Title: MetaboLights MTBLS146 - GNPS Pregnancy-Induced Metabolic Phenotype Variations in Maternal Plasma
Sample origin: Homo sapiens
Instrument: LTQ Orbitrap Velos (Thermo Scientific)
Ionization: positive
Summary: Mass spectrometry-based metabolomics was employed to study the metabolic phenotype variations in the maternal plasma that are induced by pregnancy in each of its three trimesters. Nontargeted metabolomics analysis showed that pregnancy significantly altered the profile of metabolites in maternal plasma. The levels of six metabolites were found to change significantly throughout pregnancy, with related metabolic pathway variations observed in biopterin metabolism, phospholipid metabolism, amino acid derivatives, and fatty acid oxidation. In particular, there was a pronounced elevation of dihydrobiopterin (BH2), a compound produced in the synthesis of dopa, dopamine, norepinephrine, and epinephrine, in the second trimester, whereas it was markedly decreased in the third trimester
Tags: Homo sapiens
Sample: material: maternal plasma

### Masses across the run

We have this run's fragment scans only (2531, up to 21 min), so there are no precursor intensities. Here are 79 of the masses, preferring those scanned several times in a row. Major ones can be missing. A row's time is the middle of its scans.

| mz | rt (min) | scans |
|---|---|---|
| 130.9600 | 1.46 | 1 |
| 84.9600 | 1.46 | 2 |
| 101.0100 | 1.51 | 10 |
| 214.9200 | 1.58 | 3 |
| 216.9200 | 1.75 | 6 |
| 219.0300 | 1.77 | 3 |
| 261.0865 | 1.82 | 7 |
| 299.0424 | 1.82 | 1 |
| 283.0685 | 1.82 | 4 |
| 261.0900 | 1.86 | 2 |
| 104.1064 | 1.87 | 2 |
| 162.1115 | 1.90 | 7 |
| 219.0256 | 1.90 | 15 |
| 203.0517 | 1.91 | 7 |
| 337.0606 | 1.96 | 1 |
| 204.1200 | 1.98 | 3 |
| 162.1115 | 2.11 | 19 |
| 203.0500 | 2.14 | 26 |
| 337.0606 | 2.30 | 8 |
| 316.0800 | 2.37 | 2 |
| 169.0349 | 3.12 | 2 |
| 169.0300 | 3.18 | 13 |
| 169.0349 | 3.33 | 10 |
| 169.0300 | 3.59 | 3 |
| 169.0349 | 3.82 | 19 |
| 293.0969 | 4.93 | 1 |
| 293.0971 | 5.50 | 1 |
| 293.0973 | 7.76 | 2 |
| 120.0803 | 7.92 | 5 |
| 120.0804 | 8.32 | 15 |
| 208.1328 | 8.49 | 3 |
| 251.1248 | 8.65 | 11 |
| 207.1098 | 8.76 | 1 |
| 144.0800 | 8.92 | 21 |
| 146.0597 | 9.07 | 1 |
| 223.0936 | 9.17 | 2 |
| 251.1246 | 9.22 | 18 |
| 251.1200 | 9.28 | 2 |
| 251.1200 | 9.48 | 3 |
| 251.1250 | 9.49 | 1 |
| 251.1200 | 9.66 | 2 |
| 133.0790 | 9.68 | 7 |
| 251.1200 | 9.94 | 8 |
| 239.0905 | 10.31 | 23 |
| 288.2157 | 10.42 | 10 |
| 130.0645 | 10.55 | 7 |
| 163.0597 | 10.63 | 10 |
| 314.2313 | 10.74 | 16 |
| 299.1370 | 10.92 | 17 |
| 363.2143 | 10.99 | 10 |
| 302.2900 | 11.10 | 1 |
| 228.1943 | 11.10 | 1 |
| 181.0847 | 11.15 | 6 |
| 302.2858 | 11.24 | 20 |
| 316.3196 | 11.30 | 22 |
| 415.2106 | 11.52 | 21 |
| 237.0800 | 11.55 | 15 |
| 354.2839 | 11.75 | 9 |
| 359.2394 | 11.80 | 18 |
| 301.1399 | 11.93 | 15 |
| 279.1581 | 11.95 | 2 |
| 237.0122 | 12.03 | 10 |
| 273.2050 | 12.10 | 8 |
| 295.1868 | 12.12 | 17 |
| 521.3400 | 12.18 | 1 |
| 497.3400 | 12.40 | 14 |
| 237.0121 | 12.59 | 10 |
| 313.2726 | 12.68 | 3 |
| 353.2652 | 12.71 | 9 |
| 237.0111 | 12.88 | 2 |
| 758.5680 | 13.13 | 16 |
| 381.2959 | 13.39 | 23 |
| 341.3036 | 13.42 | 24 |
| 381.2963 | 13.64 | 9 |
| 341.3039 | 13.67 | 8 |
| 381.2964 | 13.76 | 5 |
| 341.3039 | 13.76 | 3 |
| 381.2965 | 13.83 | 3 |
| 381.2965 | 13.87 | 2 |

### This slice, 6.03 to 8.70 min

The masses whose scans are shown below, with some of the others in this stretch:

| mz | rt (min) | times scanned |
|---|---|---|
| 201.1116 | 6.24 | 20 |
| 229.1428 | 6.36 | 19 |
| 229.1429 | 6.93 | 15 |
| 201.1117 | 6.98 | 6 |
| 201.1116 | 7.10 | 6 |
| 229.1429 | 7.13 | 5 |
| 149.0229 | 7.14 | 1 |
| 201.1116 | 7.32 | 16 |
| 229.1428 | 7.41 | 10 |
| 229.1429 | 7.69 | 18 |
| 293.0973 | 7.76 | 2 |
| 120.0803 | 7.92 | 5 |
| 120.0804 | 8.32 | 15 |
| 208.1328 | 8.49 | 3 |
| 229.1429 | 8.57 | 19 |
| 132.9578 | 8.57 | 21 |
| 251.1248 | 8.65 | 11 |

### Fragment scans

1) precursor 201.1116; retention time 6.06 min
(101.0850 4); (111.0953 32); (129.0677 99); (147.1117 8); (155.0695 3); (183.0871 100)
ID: Tentative composition C10H17O4+. A better scan would help confirm this. Much of the strong signal is not assigned to this ion.

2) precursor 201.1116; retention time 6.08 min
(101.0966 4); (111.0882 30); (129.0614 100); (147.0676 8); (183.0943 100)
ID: Tentative composition C10H17O4+. A better scan would help confirm this. Much of the strong signal is not assigned to this ion.

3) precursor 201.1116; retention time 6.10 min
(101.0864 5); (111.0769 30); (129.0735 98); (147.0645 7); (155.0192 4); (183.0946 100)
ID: Tentative composition C10H17O4+. A better scan would help confirm this. Much of the strong signal is not assigned to this ion.

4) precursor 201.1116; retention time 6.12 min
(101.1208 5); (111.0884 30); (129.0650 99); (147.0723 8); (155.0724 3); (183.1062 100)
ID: Tentative composition C10H17O4+. A better scan would help confirm this. Much of the strong signal is not assigned to this ion.

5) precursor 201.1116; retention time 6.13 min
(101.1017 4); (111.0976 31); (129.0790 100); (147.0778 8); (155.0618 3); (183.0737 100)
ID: Tentative composition C10H17O4+. A better scan would help confirm this. Much of the strong signal is not assigned to this ion.

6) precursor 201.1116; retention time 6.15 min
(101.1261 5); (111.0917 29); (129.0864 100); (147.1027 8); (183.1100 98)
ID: Tentative composition C10H17O4+. A better scan would help confirm this. Much of the strong signal is not assigned to this ion.

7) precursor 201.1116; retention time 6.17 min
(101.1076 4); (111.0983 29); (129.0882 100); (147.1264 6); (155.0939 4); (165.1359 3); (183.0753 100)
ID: Tentative composition C10H17O4+. A better scan would help confirm this. Much of the strong signal is not assigned to this ion.

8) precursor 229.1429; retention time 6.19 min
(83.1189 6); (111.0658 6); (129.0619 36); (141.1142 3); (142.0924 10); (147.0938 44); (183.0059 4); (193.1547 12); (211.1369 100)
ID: Tentative composition C12H21O4+. A better scan would help confirm this. Much of the strong signal is not assigned to this ion.

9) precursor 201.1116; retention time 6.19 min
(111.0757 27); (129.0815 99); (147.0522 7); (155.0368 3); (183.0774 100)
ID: Tentative composition C10H17O4+. A better scan would help confirm this. Much of the strong signal is not assigned to this ion.

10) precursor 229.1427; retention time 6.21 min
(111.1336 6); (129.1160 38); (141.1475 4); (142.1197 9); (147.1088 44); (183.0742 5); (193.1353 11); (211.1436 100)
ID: Tentative composition C12H21O4+. A better scan would help confirm this. Much of the strong signal is not assigned to this ion.

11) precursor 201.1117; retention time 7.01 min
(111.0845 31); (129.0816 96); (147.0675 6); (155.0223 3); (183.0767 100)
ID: Tentative composition C10H17O4+. A better scan would help confirm this. Much of the strong signal is not assigned to this ion.

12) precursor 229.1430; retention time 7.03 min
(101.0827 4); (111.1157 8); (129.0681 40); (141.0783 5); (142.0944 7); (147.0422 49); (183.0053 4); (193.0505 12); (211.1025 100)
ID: Tentative composition C12H21O4+. A better scan would help confirm this. Much of the strong signal is not assigned to this ion.

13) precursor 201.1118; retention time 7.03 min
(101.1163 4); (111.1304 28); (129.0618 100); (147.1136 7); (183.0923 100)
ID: Tentative composition C10H17O4+. A better scan would help confirm this. Much of the strong signal is not assigned to this ion.

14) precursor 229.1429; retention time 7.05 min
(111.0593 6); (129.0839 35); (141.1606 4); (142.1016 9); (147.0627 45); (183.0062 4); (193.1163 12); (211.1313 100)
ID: Likely formula C12H20O4 ([M+H]+, ion C12H21O4+). Confidence 0.72.
Peak formulas, by exact mass: m/z 211.1313 C12H19O3+ (loss of H2O)

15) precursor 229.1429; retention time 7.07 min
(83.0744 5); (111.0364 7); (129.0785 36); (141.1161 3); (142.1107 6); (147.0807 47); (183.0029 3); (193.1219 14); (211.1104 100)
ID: Tentative composition C12H21O4+. A better scan would help confirm this. Much of the strong signal is not assigned to this ion.

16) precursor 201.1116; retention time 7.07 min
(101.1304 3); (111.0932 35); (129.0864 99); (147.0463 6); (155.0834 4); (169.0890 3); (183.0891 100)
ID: Tentative composition C10H17O4+. A better scan would help confirm this. Much of the strong signal is not assigned to this ion.

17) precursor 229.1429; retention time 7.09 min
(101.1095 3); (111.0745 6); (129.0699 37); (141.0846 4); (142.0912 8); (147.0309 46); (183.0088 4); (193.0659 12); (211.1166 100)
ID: Tentative composition C12H21O4+. A better scan would help confirm this. Much of the strong signal is not assigned to this ion.

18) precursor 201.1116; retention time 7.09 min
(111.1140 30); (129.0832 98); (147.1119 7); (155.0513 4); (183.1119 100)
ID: Tentative composition C10H17O4+. A better scan would help confirm this. Much of the strong signal is not assigned to this ion.

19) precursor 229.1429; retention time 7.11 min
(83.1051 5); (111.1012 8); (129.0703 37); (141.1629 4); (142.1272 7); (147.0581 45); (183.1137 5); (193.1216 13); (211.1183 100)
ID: The ion is C12H21O4+. A better scan would help confirm this. Much of the strong signal is not assigned to this ion.

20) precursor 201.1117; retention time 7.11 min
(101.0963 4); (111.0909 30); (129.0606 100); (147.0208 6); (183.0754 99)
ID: Tentative composition C10H17O4+. A better scan would help confirm this. Much of the strong signal is not assigned to this ion.

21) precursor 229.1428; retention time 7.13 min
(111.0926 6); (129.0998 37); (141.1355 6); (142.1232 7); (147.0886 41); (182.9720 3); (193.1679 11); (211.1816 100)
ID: Tentative composition C12H21O4+. A better scan would help confirm this. Much of the strong signal is not assigned to this ion.

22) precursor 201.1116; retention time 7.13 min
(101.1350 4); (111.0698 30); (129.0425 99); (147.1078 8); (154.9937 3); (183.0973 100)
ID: Tentative composition C10H17O4+. A better scan would help confirm this. Much of the strong signal is not assigned to this ion.

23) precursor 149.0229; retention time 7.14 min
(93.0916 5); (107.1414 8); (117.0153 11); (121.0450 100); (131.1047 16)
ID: Tentative composition C8H5O3+. A better scan would help confirm this. Much of the strong signal is not assigned to this ion.

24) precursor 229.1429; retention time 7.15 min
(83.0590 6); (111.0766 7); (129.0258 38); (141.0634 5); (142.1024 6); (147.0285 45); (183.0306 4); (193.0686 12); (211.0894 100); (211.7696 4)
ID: Tentative composition C12H21O4+. A better scan would help confirm this. Much of the strong signal is not assigned to this ion.

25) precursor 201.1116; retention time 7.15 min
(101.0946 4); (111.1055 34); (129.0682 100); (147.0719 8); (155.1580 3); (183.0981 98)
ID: Tentative composition C10H17O4+. A better scan would help confirm this. Much of the strong signal is not assigned to this ion.

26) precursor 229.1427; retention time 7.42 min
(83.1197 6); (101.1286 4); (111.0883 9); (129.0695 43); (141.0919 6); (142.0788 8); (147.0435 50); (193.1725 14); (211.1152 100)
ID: Tentative composition C12H21O4+. A better scan would help confirm this. Much of the strong signal is not assigned to this ion.

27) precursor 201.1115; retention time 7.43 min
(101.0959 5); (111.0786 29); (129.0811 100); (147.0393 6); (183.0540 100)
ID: Tentative composition C10H17O4+. A better scan would help confirm this. Much of the strong signal is not assigned to this ion.

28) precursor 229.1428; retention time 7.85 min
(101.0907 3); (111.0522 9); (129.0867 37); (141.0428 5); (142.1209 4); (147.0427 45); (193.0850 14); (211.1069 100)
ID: Tentative composition C12H21O4+. A better scan would help confirm this. Much of the strong signal is not assigned to this ion.

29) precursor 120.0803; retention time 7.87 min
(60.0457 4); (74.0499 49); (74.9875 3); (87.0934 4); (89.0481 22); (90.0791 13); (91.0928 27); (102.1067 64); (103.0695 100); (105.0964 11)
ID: Tentative composition C8H10N+. A better scan would help confirm this. Much of the strong signal is not assigned to this ion.

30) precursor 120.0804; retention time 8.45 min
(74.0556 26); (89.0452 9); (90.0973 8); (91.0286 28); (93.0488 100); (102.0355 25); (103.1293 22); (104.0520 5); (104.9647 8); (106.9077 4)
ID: Tentative composition C8H10N+. A better scan would help confirm this. Much of the strong signal is not assigned to this ion.

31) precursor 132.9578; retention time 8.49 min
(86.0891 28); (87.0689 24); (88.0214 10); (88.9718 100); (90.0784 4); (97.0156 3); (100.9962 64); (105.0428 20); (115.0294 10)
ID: Likely inorganic or metal-containing ion. A better scan would help confirm this. Confidence 0.75.

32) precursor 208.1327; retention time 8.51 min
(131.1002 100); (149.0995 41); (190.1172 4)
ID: Tentative composition C12H18NO2+. A better scan would help confirm this. Much of the strong signal is not assigned to this ion.

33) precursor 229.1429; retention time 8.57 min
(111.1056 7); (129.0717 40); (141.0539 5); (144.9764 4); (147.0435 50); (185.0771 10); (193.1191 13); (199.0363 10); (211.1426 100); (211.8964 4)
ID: Tentative composition C12H21O4+. A better scan would help confirm this. Much of the strong signal is not assigned to this ion.

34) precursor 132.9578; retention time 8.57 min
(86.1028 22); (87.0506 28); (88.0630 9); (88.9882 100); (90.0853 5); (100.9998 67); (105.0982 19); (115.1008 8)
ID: Likely inorganic or metal-containing ion. A better scan would help confirm this. Confidence 0.68.

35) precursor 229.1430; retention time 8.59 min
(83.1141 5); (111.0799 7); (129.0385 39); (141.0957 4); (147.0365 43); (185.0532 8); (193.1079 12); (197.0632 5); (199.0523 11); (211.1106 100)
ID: Tentative composition C12H21O4+. A better scan would help confirm this. Much of the strong signal is not assigned to this ion.

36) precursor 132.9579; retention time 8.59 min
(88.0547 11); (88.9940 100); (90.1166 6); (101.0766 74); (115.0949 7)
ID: Likely inorganic or metal-containing ion. A better scan would help confirm this. Confidence 0.67.

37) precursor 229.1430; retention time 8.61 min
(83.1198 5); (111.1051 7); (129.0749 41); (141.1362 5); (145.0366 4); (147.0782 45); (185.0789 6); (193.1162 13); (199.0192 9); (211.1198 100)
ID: The ion is C12H21O4+. A better scan would help confirm this. Much of the strong signal is not assigned to this ion.

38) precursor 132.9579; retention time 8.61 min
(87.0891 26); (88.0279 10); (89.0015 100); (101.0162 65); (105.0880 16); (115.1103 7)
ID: Likely inorganic or metal-containing ion. A better scan would help confirm this. Confidence 0.62.

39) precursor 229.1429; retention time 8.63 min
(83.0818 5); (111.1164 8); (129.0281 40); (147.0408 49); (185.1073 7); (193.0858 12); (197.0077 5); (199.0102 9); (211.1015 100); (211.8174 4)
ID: Tentative composition C12H21O4+. A better scan would help confirm this. Much of the strong signal is not assigned to this ion.

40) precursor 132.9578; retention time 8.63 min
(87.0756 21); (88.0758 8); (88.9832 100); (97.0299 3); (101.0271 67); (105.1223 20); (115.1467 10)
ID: Likely inorganic or metal-containing ion. A better scan would help confirm this. Confidence 0.60.

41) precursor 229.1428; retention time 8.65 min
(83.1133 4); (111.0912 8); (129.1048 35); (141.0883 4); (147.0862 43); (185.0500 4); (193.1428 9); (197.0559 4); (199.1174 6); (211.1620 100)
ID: Tentative composition C12H21O4+. A better scan would help confirm this. Much of the strong signal is not assigned to this ion.

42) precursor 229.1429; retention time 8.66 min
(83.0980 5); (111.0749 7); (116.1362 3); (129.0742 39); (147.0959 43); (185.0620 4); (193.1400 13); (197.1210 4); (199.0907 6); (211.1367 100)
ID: Tentative composition C12H21O4+. A better scan would help confirm this. Much of the strong signal is not assigned to this ion.

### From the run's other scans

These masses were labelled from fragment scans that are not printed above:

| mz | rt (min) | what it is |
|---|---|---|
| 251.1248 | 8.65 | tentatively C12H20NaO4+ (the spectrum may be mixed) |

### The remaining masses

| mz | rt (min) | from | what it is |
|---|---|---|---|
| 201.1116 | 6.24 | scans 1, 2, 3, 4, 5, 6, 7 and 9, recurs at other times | tentatively C10H17O4+ (the spectrum may be mixed) (perhaps background, or a peak's tail) |
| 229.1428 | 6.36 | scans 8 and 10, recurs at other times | tentatively C12H21O4+ (the spectrum may be mixed) (perhaps background, or a peak's tail) |
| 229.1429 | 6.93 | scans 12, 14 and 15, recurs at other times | probably C12H20O4 [M+H]+ (perhaps background, or a peak's tail) |
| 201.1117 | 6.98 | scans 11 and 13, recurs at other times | tentatively C10H17O4+ (the spectrum may be mixed) (perhaps background, or a peak's tail) |
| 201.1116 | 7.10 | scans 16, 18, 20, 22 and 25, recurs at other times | tentatively C10H17O4+ (the spectrum may be mixed) (perhaps background, or a peak's tail) |
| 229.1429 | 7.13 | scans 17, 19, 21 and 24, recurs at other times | tentatively C12H21O4+ (the spectrum may be mixed) (perhaps background, or a peak's tail) |
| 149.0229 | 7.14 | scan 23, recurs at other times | tentatively C8H5O3+ (the spectrum may be mixed) (perhaps background, or a peak's tail) |
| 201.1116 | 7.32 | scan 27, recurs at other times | tentatively C10H17O4+ (the spectrum may be mixed) (perhaps background, or a peak's tail) |
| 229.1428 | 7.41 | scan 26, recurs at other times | tentatively C12H21O4+ (the spectrum may be mixed) (perhaps background, or a peak's tail) |
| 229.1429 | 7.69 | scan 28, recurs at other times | tentatively C12H21O4+ (the spectrum may be mixed) (perhaps background, or a peak's tail) |
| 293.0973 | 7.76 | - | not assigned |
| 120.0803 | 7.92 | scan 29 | tentatively C8H10N+ (the spectrum may be mixed) |
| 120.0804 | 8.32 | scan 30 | tentatively C8H10N+ (the spectrum may be mixed) |
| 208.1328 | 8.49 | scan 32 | tentatively C12H18NO2+ (the spectrum may be mixed) |
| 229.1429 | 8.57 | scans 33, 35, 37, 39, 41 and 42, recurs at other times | tentatively C12H21O4+ (the spectrum may be mixed) (perhaps background, or a peak's tail) |
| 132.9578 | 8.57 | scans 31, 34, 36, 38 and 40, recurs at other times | probably an inorganic or metal-containing ion (perhaps background, or a peak's tail) |